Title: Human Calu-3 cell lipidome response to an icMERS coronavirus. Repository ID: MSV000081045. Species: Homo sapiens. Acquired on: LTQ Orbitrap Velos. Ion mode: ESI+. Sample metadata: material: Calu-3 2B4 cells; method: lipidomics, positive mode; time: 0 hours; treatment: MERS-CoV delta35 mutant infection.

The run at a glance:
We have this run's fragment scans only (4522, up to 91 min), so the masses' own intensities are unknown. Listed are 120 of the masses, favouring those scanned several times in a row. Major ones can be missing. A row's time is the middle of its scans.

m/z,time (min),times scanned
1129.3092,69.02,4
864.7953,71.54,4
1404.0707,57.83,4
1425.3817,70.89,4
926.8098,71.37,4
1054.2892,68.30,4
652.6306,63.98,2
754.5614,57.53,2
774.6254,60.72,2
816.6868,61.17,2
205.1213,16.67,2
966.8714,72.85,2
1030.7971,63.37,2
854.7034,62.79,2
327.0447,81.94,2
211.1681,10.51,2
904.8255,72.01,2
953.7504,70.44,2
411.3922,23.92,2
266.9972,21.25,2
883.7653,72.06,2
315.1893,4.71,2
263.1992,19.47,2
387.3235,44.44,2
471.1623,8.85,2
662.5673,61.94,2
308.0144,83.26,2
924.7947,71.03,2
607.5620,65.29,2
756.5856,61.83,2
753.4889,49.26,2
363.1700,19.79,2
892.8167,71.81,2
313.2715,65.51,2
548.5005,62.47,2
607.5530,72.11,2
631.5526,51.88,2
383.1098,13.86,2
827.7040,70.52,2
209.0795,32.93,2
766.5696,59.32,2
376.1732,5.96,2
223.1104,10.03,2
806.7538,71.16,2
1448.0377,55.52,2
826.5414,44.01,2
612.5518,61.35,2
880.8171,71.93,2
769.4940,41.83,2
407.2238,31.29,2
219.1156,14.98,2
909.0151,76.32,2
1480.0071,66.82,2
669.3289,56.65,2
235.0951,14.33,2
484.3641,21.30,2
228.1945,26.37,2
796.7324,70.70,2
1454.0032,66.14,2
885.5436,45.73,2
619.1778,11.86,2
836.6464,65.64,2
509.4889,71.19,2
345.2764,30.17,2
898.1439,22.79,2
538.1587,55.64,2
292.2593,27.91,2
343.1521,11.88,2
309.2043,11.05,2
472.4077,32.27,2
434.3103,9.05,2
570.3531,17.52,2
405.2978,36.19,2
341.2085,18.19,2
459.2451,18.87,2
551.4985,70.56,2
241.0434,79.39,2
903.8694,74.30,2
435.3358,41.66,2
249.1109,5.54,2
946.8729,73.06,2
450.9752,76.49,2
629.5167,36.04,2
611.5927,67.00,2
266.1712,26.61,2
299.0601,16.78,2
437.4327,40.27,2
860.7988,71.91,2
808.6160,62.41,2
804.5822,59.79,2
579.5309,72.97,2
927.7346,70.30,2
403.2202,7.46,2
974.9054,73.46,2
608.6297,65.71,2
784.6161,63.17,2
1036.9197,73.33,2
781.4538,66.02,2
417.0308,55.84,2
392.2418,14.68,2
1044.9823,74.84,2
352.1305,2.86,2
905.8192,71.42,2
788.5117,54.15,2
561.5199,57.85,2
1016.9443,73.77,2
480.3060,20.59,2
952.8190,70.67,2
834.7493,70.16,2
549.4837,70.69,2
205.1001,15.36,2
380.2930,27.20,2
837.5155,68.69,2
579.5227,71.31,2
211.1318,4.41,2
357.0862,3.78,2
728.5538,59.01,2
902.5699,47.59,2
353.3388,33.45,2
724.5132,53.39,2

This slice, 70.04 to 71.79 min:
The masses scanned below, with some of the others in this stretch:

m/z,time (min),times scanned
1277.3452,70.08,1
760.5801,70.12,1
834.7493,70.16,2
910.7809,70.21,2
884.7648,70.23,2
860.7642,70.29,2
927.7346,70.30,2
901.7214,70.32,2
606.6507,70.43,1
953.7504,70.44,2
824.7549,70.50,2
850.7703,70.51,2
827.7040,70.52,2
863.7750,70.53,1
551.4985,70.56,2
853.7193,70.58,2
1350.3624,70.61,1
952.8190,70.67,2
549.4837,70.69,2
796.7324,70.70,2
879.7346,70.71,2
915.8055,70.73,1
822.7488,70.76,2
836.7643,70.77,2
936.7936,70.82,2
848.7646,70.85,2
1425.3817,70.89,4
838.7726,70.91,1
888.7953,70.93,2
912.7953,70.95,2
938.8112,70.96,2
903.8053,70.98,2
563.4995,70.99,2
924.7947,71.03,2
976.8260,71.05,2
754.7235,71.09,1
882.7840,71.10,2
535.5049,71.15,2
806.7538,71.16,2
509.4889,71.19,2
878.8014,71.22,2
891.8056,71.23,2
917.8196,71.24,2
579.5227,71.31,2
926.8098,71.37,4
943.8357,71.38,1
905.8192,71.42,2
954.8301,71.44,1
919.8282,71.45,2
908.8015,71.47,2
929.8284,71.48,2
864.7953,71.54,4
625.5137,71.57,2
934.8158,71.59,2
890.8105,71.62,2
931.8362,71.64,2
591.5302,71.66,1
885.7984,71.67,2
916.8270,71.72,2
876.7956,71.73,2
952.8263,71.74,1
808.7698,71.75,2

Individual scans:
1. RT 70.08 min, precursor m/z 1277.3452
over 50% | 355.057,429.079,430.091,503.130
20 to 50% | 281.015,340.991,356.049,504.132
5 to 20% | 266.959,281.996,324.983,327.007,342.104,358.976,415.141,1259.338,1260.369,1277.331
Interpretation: Likely siloxane background ion. A better scan would help confirm this.

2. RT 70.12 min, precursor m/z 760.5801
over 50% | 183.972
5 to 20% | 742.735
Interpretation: Best ion formula, uncertain: C42H83NO8P+. A better scan would help confirm this. Much of the strong signal is not assigned to this ion.

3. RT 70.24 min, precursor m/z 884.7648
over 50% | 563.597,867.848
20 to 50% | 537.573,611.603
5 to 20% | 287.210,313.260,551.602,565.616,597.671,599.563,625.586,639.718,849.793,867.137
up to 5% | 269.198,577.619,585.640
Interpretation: Best ion formula, uncertain: C56H102NO6+.

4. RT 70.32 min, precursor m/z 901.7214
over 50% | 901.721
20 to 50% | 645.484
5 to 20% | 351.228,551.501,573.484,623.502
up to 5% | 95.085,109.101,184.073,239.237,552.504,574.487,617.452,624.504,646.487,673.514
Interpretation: Best ion formula, uncertain: C57H98NaO6+.
Assigned peaks: 901.721 C57H98NaO6+ (precursor); 673.514 C43H70NaO4+; 645.484 C41H66NaO4+; 617.452 C39H62NaO4+; 351.228 C22H32NaO2+; 239.237 C16H31O+; 109.101 C8H13+; 95.085 C7H11+

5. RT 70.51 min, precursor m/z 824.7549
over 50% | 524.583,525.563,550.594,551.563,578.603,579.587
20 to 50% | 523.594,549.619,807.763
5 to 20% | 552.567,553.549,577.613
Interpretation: Best ion formula, uncertain: C51H100NO6+. The selected precursor is its M+2 isotope peak.

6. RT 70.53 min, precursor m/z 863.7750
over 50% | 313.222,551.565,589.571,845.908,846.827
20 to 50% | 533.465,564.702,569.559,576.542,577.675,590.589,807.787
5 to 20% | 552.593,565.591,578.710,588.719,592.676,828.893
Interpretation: Best ion formula, uncertain: C53H103N2O6+. This ion alone may not settle the call.

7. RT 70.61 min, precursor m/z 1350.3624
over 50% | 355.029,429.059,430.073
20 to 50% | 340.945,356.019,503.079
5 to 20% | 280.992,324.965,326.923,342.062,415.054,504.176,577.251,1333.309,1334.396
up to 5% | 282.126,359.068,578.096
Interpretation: Likely siloxane background ion. A better scan would help confirm this.

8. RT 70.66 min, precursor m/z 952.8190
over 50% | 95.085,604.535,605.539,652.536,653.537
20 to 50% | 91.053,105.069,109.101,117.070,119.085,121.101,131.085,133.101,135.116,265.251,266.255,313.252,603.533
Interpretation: Composition C61H108NO6+; not identified further. Class: Glycerolipids. The selected precursor is its M+2 isotope peak.

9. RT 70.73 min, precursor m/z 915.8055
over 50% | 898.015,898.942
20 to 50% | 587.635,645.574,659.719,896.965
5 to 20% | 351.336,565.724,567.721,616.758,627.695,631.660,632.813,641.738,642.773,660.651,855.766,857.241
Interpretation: Best ion formula, uncertain: C57H107N2O6+. This ion alone may not settle the call.

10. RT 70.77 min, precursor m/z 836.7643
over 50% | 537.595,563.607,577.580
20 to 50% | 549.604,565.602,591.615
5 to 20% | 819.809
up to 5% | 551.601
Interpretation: Composition C52H102NO6+; not identified further. A better scan would help confirm this.

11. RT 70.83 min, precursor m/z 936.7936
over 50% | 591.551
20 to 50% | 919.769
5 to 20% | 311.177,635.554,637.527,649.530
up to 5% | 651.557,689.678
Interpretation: Composition C60H106NO6+; not identified further. A better scan would help confirm this.

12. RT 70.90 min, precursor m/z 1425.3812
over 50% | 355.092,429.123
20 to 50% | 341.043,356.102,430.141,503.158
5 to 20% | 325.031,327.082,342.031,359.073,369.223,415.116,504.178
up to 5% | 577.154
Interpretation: Likely siloxane background ion. A better scan would help confirm this.

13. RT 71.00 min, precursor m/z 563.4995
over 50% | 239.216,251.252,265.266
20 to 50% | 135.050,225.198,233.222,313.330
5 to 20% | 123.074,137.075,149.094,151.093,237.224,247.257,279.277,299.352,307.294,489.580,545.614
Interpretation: Composition C36H67O4+; not identified further. A better scan would help confirm this.

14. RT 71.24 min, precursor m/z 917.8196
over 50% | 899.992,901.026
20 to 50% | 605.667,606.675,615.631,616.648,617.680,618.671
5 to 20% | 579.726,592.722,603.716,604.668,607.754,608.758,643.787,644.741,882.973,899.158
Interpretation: Best ion formula, uncertain: C57H109N2O6+. A better scan would help confirm this.

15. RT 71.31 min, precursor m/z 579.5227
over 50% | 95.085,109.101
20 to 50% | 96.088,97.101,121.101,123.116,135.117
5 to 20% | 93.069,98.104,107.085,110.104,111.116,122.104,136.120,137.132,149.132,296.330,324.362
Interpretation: By mass alone: 149.132 C11H17+, 137.132 C10H17+, 135.117 C10H15+, 123.116 C9H15+, 121.101 C9H13+, 111.116 C8H15+, 109.101 C8H13+, 107.085 C8H11+, 97.101 C7H13+, 95.085 C7H11+, 93.069 C7H9+. No confident formula. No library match.

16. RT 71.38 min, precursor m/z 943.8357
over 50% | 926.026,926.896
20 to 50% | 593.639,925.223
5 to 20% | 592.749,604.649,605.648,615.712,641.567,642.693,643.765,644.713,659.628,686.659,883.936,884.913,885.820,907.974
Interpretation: Best ion formula, uncertain: C59H111N2O6+. This ion alone may not settle the call. Much of the strong signal is not assigned to this ion.

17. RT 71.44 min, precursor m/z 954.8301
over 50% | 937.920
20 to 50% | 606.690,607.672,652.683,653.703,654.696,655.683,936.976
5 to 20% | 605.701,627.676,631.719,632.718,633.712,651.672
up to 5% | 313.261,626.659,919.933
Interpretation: Best ion formula, uncertain: C61H110NO6+. The selected precursor is its M+2 isotope peak.

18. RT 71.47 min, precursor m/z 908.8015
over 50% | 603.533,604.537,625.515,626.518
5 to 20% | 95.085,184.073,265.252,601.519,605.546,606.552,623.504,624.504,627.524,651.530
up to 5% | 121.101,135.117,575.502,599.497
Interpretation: Best ion formula, uncertain: C59H106NO5+. This ion alone may not settle the call.
Assigned peaks: 651.530 C43H71O4+; 625.515 C41H69O4+; 623.504 C41H67O4+; 605.546 C39H73O4+; 603.533 C39H71O4+; 601.519 C39H69O4+; 575.502 C37H67O4+; 265.252 C18H33O+; 135.117 C10H15+; 121.101 C9H13+; 95.085 C7H11+

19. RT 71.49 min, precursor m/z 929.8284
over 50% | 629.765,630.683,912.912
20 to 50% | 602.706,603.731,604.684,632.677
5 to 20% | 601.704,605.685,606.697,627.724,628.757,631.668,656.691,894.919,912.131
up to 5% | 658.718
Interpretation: Best ion formula, uncertain: C59H110NO6+. The selected precursor is its M+1 isotope peak.

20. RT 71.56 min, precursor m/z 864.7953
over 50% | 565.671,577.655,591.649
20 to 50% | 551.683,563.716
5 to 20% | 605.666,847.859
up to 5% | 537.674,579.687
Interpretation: Best ion formula, uncertain: C54H106NO6+. A better scan would help confirm this.

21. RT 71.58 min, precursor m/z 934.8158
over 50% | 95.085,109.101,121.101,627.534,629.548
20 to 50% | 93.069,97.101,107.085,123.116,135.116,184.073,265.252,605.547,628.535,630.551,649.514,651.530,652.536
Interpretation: Best ion formula, uncertain: C61H108NO5+. This ion alone may not settle the call.
Assigned peaks: 651.530 C43H71O4+; 649.514 C43H69O4+; 629.548 C41H73O4+; 627.534 C41H71O4+; 605.547 C39H73O4+; 265.252 C18H33O+; 135.116 C10H15+; 123.116 C9H15+; 121.101 C9H13+; 109.101 C8H13+; 107.085 C8H11+; 97.101 C7H13+; 95.085 C7H11+; 93.069 C7H9+

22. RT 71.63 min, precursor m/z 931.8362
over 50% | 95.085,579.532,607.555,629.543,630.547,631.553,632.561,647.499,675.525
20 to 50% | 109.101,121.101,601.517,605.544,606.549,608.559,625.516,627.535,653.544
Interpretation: Best ion formula, uncertain: C58H111N2O6+. This ion alone may not settle the call.
Assigned peaks: 653.544 C38H73N2O6+; 632.561 C40H74NO4+; 631.553 C40H73NO4+•; 629.543 C36H73N2O6+; 608.559 C38H74NO4+; 605.544 C34H73N2O6+; 601.517 C39H69O4+; 579.532 C37H71O4+; 121.101 C9H13+; 109.101 C8H13+; 95.085 C7H11+

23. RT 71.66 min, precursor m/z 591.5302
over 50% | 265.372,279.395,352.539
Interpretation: Composition C38H71O4+; not identified further. A better scan would help confirm this.

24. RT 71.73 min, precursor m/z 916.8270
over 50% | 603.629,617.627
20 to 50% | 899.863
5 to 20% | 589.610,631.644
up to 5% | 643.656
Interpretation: Best ion formula, uncertain: C58H110NO6+.

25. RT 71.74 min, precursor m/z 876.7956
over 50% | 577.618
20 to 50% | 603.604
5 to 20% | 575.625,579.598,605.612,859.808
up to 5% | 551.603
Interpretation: Composition C55H106NO6+; not identified further. A better scan would help confirm this.

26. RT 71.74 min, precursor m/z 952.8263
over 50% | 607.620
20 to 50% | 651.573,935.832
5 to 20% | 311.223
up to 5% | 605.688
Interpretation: Best ion formula, uncertain: C61H110NO6+. A better scan would help confirm this.

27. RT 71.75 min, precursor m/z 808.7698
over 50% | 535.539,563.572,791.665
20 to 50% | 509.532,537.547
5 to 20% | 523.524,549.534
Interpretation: Best ion formula, uncertain: C51H102NO5+. Much of the strong signal is not assigned to this ion.

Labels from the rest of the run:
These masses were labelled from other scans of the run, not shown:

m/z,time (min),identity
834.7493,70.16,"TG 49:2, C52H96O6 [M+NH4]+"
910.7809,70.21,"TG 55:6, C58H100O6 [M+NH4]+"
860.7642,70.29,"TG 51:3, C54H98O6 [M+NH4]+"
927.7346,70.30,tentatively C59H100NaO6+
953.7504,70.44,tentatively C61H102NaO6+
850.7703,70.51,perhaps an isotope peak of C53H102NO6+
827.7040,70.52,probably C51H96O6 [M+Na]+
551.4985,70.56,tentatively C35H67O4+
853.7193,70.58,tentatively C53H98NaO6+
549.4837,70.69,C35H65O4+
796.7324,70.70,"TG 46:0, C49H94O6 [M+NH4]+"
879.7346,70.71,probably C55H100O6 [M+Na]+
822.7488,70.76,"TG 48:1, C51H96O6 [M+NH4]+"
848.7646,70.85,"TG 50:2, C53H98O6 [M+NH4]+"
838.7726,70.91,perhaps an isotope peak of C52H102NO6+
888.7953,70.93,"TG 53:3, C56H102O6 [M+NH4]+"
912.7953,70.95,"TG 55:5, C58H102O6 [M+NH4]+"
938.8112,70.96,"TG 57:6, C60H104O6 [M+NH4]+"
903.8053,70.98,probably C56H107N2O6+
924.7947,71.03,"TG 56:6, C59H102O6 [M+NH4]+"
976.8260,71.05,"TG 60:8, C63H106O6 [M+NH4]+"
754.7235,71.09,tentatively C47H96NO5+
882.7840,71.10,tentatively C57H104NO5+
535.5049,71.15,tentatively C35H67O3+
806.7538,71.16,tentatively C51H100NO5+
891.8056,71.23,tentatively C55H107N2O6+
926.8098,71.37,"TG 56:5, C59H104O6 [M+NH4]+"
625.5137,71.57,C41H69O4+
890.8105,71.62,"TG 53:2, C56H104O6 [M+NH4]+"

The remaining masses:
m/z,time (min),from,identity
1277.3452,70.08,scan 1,probably a siloxane background ion
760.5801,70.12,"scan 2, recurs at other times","tentatively C42H83NO8P+ (the spectrum may be mixed) (perhaps background, or a peak's tail)"
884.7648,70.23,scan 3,tentatively C56H102NO6+
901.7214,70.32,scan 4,tentatively C57H98NaO6+
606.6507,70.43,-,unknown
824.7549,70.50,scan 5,perhaps an isotope peak of C51H100NO6+
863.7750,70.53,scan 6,tentatively C53H103N2O6+
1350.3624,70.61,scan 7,probably a siloxane background ion
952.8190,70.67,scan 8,perhaps an isotope peak of C61H108NO6+
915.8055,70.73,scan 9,tentatively C57H107N2O6+
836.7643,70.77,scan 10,probably C52H102NO6+
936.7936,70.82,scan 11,probably C60H106NO6+
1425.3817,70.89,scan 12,probably a siloxane background ion
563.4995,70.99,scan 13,probably C36H67O4+
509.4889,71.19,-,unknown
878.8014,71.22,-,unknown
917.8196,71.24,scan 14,tentatively C57H109N2O6+
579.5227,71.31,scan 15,unknown
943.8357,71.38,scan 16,tentatively C59H111N2O6+ (the spectrum may be mixed)
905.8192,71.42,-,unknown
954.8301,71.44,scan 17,perhaps an isotope peak of C61H110NO6+
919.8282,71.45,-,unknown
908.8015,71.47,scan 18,tentatively C59H106NO5+
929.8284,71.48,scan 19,perhaps an isotope peak of C59H110NO6+
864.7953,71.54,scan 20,tentatively C54H106NO6+
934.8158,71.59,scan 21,tentatively C61H108NO5+
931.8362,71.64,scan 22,tentatively C58H111N2O6+
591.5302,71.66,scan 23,probably C38H71O4+
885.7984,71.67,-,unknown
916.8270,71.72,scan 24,tentatively C58H110NO6+
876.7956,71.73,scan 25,probably C55H106NO6+
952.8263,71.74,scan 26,tentatively C61H110NO6+
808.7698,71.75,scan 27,tentatively C51H102NO5+ (the spectrum may be mixed)